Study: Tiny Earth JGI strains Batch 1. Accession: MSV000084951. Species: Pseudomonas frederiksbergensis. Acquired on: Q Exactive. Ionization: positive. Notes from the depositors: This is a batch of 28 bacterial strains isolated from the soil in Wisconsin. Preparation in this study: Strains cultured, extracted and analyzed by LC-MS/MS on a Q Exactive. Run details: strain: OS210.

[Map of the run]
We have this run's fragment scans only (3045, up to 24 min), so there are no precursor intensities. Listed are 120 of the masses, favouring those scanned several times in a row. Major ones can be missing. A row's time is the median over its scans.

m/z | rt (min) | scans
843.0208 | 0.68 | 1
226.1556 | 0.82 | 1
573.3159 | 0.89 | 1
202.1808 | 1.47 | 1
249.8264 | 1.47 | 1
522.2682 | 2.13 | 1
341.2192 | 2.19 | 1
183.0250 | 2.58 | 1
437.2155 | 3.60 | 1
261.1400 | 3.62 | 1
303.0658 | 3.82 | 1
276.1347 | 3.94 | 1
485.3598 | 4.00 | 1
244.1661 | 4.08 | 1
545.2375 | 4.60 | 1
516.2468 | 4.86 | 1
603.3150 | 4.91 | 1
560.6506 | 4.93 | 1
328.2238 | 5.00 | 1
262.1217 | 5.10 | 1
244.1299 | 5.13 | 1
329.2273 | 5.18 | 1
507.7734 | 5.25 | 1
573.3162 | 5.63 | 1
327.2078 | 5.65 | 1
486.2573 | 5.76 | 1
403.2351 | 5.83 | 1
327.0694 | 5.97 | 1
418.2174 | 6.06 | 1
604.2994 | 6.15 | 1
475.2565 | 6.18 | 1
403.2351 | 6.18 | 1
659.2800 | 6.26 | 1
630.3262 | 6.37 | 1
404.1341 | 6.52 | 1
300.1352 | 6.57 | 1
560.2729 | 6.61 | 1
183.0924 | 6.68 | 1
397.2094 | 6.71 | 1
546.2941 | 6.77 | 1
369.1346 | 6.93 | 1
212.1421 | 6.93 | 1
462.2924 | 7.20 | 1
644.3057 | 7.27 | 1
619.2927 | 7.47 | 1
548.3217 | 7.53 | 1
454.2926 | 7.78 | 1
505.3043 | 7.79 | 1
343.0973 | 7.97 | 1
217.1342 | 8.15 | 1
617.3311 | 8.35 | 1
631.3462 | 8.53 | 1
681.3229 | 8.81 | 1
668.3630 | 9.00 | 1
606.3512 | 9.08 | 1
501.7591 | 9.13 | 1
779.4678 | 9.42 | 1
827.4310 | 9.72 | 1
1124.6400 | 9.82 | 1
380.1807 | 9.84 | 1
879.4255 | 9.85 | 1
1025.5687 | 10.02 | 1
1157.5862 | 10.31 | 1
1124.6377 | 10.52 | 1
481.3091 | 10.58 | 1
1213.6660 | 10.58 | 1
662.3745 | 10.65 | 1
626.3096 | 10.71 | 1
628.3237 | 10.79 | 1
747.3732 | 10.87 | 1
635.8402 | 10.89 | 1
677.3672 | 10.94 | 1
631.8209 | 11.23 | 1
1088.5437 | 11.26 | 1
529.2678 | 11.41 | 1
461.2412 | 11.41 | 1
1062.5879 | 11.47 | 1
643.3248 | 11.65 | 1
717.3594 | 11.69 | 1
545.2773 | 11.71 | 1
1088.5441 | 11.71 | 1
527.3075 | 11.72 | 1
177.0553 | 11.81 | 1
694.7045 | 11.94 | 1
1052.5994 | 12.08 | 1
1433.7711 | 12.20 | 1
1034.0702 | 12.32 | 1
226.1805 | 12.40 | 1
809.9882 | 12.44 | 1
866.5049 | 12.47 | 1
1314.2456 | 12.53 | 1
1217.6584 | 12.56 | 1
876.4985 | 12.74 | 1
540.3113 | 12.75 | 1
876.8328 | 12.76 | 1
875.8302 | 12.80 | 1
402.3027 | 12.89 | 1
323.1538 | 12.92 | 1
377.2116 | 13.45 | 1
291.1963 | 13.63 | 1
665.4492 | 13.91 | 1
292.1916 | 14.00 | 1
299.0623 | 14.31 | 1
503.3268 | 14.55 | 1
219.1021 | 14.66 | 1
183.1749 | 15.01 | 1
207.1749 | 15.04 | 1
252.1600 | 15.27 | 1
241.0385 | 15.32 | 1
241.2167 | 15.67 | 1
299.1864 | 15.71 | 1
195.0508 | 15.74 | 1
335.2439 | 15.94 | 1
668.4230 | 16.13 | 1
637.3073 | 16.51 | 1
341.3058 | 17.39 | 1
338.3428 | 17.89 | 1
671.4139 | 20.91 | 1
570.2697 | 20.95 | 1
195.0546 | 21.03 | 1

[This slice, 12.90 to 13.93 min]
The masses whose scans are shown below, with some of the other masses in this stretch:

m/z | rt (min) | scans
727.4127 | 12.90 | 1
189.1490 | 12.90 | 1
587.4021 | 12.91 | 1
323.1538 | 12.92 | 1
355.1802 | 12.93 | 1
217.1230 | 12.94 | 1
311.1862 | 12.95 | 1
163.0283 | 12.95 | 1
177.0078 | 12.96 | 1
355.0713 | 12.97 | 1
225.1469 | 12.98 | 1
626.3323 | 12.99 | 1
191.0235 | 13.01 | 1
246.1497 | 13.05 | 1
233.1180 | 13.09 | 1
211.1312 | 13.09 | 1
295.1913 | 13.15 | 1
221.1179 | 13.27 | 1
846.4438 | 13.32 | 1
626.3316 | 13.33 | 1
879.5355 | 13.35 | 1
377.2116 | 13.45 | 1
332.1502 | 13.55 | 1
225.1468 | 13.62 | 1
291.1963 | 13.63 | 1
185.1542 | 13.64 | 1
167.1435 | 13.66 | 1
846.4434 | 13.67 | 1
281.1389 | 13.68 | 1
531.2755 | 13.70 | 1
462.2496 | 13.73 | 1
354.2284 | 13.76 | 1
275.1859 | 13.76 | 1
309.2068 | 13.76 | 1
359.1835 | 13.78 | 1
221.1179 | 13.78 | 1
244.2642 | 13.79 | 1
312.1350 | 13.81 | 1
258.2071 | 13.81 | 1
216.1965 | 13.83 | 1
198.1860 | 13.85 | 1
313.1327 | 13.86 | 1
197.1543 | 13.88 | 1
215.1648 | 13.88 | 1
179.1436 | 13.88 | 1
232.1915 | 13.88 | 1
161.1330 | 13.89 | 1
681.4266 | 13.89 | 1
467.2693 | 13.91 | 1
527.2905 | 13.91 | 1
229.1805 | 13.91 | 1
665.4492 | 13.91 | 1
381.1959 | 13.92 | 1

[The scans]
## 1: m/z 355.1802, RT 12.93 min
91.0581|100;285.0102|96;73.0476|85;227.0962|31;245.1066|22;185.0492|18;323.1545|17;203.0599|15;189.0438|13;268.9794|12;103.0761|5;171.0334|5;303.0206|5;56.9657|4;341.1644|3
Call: Losses from the precursor: CH4O to 323.1545. By mass alone: 103.0761 C5H11O2+. Formula: undetermined. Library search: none.

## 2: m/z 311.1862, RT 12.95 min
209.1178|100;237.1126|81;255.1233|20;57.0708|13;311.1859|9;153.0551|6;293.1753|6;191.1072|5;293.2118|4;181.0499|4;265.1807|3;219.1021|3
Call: Losses from the precursor: C4H8 to 255.1233. Fragments: 255.1233 C13H19O5+, 237.1126 C13H17O4+, 209.1178 C12H17O3+. Likely formula C17H26O5 ([M+H]+, ion C17H27O5+). Estimated probability 0.88.

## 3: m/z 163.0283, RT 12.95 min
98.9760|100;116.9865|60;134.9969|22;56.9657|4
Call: Reads as inorganic or metal-containing ion. Estimated probability 0.80.

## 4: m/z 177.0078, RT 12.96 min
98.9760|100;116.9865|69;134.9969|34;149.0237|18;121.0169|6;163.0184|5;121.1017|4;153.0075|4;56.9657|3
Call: Probably not a sample metabolite as such: calcium adduct ion, CaC4H9O5+. Estimated probability 0.90.

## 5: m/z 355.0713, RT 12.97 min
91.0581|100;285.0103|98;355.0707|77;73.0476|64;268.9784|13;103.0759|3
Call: Reads as siloxane background ion. Estimated probability 0.95.

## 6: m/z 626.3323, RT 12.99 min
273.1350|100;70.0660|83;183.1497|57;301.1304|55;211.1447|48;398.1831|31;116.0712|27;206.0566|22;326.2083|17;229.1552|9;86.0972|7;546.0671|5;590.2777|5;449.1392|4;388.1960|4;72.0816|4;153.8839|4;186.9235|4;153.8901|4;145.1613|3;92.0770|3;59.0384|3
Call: Likely formula C31H43N7O7 ([M+H]+, ion C31H44N7O7+). Estimated probability 0.83.

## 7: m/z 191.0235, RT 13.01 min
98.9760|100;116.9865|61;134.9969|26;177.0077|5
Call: Probably not a sample metabolite as such: calcium adduct ion, CaC5H11O5+. Estimated probability 0.88.

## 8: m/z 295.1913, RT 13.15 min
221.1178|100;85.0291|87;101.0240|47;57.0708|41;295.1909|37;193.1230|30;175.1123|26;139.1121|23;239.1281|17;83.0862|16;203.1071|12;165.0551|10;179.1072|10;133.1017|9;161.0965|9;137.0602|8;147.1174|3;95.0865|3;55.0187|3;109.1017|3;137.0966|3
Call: Losses from the precursor: C4H8 to 239.1281. Likely formula C17H26O4 ([M+H]+, ion C17H27O4+). Estimated probability 0.88.

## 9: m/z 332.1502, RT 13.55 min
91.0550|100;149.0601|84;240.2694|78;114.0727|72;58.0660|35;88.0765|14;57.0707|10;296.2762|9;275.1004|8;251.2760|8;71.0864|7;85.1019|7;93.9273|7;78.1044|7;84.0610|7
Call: The ion is C18H22NO5+. Estimated probability 0.93.

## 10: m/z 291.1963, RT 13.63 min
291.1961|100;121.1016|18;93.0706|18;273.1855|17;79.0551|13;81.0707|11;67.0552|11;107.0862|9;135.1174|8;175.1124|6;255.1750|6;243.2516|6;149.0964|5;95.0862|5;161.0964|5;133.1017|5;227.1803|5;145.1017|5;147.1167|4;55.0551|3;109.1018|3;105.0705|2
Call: Fragment formulas: 273.1855 C18H25O2+, 121.1016 C9H13+, 93.0706 C7H9+. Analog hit: FA 18:3;O | [M+H-H2O]+ | delta +13.9793 | +O -H2. Ion formula C18H27O3+. The link is tentative.

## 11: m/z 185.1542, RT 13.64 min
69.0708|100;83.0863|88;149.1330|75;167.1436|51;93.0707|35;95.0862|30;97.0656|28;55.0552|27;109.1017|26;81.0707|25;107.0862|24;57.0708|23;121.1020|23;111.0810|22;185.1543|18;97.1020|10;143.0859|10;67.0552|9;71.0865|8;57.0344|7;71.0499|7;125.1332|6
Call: Losses from the precursor: H2O to 167.1436, 2 H2O to 149.1330. Likely delta-Undecalactone, CCCCCCC1CCCC(=O)O1 or a close isomer (C11H20O2, [M+H]+). Estimated probability 0.79.
Candidates, with the chance of each: delta-Undecalactone, CCCCCCC1CCCC(=O)O1 as [M+H]+, p=0.23; 11-hydroxyundecanoic acid, O=C(O)CCCCCCCCCCO as [M+H-H2O]+, p=0.06; CCCCCCC1(C)CCC(=O)O1 as [M+H]+, p=0.04; other, p=0.67

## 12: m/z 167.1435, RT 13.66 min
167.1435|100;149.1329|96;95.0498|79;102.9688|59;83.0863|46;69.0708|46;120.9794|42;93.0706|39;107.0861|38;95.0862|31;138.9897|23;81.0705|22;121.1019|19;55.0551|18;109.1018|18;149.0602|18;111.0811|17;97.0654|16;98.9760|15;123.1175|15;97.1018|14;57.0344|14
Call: Elutes with scan 11, and the two masses fit one molecule, C11H20O2, as [M+H]+ there and [M+H-H2O]+ here. The ion is then C11H19O+.

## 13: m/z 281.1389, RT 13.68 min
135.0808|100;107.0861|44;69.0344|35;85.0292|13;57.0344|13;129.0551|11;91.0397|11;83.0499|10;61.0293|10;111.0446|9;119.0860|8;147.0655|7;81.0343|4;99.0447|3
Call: Assigned ions: 135.0808 C9H11O+, 107.0861 C8H11+. The ion is C15H21O5+. Estimated probability 1.00.
Candidates for C15H22O6 [M+H-H2O]+, with the chance of each: Cc1ccc(C2OC(CO)C(O)C(C(O)CO)O2)cc1C, p=0.27; Cc1ccc(C2OCC(O)C(C(O)C(O)CO)O2)cc1C, p=0.09; Cc1ccc(C2OCC(O)C(C(O)C(O)CO)O2)c(C)c1, p=0.07; other, p=0.57

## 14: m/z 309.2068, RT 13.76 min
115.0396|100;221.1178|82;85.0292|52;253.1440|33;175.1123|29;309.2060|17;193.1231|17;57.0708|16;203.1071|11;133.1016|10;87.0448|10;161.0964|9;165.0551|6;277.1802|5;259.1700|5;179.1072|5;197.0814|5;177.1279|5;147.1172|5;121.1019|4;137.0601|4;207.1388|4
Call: The ion is C18H29O4+. Estimated probability 0.97.

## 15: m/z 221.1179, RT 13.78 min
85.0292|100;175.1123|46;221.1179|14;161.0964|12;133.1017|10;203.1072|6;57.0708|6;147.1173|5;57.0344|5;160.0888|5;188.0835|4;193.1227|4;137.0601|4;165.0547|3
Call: The ion is C13H17O3+. Estimated probability 1.00.

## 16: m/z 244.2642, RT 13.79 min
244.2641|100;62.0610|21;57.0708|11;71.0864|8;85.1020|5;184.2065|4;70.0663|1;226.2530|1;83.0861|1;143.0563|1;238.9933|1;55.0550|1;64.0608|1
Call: Peaks explained: 85.1020 C6H13+, 71.0864 C5H11+, 62.0610 C2H8NO+, 57.0708 C4H9+. Likely formula C15H33NO ([M+H]+, ion C15H34NO+). Estimated probability 0.97.
Candidates for C15H33NO [M+H]+, with the chance of each: 2-(tridecan-2-ylamino)ethanol, CCCCCCCCCCCC(C)NCCO, p=0.15; other, p=0.85

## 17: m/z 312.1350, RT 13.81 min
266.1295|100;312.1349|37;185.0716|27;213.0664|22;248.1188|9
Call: Likely formula C17H17N3O3 ([M+H]+, ion C17H18N3O3+). Estimated probability 1.00.
Candidates for C17H17N3O3 [M+H]+, with the chance of each: CC(C)C(NC(=O)c1cc2c(cn1)[nH]c1ccccc12)C(=O)O, p=0.31; CC(C)C(NC(=O)c1nccc2c1[nH]c1ccccc12)C(=O)O (in silico), p=0.09; other, p=0.60

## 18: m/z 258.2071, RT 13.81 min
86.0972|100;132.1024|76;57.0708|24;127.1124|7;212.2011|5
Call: Assigned ions: 132.1024 C6H14NO2+, 86.0972 C5H12N+. Putatively Leu-C8:0 (C14H27NO3, [M+H]+): CCCCCCCC(=O)NC(CC(C)C)C(=O)O A positional isomer or stereoisomer could give the same spectrum.

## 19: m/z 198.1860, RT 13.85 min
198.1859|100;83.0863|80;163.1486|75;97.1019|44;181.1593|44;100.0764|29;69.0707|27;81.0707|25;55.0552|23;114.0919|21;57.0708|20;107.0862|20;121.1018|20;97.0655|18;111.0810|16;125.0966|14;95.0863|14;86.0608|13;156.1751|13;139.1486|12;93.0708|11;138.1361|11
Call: Fragments: 163.1486 C12H19+, 97.1019 C7H13+, 83.0863 C6H11+. The ion is C12H24NO+. Estimated probability 1.00.

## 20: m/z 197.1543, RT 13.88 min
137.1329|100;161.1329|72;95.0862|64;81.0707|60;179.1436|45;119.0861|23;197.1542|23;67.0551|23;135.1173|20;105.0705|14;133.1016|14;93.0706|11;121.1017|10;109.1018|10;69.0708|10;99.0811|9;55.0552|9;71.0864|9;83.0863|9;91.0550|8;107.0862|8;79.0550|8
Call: The ion is C12H21O2+. Estimated probability 1.00.

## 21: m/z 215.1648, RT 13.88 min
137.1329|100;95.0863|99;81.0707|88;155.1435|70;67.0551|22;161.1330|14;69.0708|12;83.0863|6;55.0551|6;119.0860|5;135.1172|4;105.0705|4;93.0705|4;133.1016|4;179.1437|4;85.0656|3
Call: Losses from the precursor: 3 H2O to 161.1330, C2H4O2 to 155.1435. Likely formula C12H22O3 ([M+H]+, ion C12H23O3+). Estimated probability 0.96.

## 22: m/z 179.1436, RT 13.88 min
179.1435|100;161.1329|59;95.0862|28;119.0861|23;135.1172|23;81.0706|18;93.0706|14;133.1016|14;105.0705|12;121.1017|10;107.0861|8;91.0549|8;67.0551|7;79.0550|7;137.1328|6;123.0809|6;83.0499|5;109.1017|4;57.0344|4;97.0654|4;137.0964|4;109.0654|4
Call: Appears at about the same time as scan 21, and together they fit one molecule, C12H22O3, as [M+H]+ there and [M+H-2H2O]+ here. The ion is then C12H19O+.

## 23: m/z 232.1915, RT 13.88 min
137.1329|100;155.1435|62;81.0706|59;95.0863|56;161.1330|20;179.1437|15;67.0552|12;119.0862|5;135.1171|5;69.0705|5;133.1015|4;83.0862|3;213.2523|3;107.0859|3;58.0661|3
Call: Elutes with scan 21, and the two masses fit one molecule, C12H22O3, as [M+H]+ there and [M+NH4]+ here. The ion is then C12H26NO3+.

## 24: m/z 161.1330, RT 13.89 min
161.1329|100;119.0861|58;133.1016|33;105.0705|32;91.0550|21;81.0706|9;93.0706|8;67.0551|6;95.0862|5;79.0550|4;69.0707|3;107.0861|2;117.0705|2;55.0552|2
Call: Fragment formulas: 133.1016 C10H13+, 119.0861 C9H11+, 105.0705 C8H9+, 93.0706 C7H9+, 91.0550 C7H7+, 81.0706 C6H9+. The ion is C12H17+. Estimated probability 0.99.

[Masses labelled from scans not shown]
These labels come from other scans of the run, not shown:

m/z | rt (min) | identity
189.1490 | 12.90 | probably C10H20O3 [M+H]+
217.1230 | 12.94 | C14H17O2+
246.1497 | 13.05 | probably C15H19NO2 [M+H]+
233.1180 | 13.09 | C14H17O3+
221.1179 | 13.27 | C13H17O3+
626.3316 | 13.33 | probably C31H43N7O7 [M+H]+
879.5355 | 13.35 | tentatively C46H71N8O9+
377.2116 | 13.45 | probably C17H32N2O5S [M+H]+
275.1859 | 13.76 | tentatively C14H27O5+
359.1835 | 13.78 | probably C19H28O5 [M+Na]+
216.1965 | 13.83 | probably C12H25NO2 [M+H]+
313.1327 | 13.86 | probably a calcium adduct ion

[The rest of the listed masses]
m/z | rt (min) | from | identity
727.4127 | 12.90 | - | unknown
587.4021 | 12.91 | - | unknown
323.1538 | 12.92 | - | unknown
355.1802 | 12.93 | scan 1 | unknown
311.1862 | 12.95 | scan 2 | probably C17H26O5 [M+H]+
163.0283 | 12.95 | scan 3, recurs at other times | probably an inorganic or metal-containing ion (perhaps background, or a peak's tail)
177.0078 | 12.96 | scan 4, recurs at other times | probably a calcium adduct ion (perhaps background, or a peak's tail)
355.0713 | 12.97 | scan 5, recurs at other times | probably a siloxane background ion (perhaps background, or a peak's tail)
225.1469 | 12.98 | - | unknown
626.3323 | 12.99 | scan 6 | probably C31H43N7O7 [M+H]+
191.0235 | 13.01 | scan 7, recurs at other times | probably a calcium adduct ion (perhaps background, or a peak's tail)
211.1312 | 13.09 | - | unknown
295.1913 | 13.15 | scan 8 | probably C17H26O4 [M+H]+
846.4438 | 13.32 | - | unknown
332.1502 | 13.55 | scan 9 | C18H22NO5+
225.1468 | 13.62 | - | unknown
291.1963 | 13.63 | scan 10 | C18H27O3+
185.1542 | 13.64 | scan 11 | likely delta-Undecalactone or an isomer, C11H20O2 [M+H]+
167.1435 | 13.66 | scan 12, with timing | probably [M+H-H2O]+ of the molecule that gives 185.1542 (likely delta-Undecalactone or an isomer)
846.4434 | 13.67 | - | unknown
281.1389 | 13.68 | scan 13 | C15H21O5+
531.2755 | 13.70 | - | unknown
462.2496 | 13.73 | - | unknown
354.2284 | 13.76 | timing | probably [M+NH4]+ of the molecule that gives 359.1835 (C19H28O5)
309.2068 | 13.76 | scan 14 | C18H29O4+
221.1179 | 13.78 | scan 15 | C13H17O3+
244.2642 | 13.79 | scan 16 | probably C15H33NO [M+H]+
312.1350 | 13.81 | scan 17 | probably C17H17N3O3 [M+H]+
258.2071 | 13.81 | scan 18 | putatively Leu-C8:0 or an isomer, C14H27NO3 [M+H]+
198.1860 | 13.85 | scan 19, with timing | probably [M+H-H2O]+ of the molecule that gives 216.1965 (C12H25NO2)
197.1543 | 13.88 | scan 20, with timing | probably [M+H-H2O]+ of the molecule that gives 215.1648 (C12H22O3)
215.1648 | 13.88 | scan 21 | probably C12H22O3 [M+H]+
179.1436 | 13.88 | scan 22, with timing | probably [M+H-2H2O]+ of the molecule that gives 215.1648 (C12H22O3)
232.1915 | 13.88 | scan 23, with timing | probably [M+NH4]+ of the molecule that gives 215.1648 (C12H22O3)
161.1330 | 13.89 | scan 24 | C12H17+
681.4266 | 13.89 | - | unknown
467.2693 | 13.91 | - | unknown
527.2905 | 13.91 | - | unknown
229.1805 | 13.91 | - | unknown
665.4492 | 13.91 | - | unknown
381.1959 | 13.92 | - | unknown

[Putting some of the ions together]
- At 13.64 min, 2 masses probably come from one molecule, likely delta-Undecalactone or an isomer (C11H20O2): 185.1542 [M+H]+ and 167.1435 [M+H-H2O]+.
- At 13.78 min, 2 masses probably come from one molecule, C19H28O5: 359.1835 [M+Na]+ and 354.2284 [M+NH4]+.
- At 13.83 min, 2 masses probably come from one molecule, C12H25NO2: 216.1965 [M+H]+ and 198.1860 [M+H-H2O]+.
- At 13.88 min, 4 masses probably come from one molecule, C12H22O3: 215.1648 [M+H]+, 232.1915 [M+NH4]+, 197.1543 [M+H-H2O]+ and 179.1436 [M+H-2H2O]+.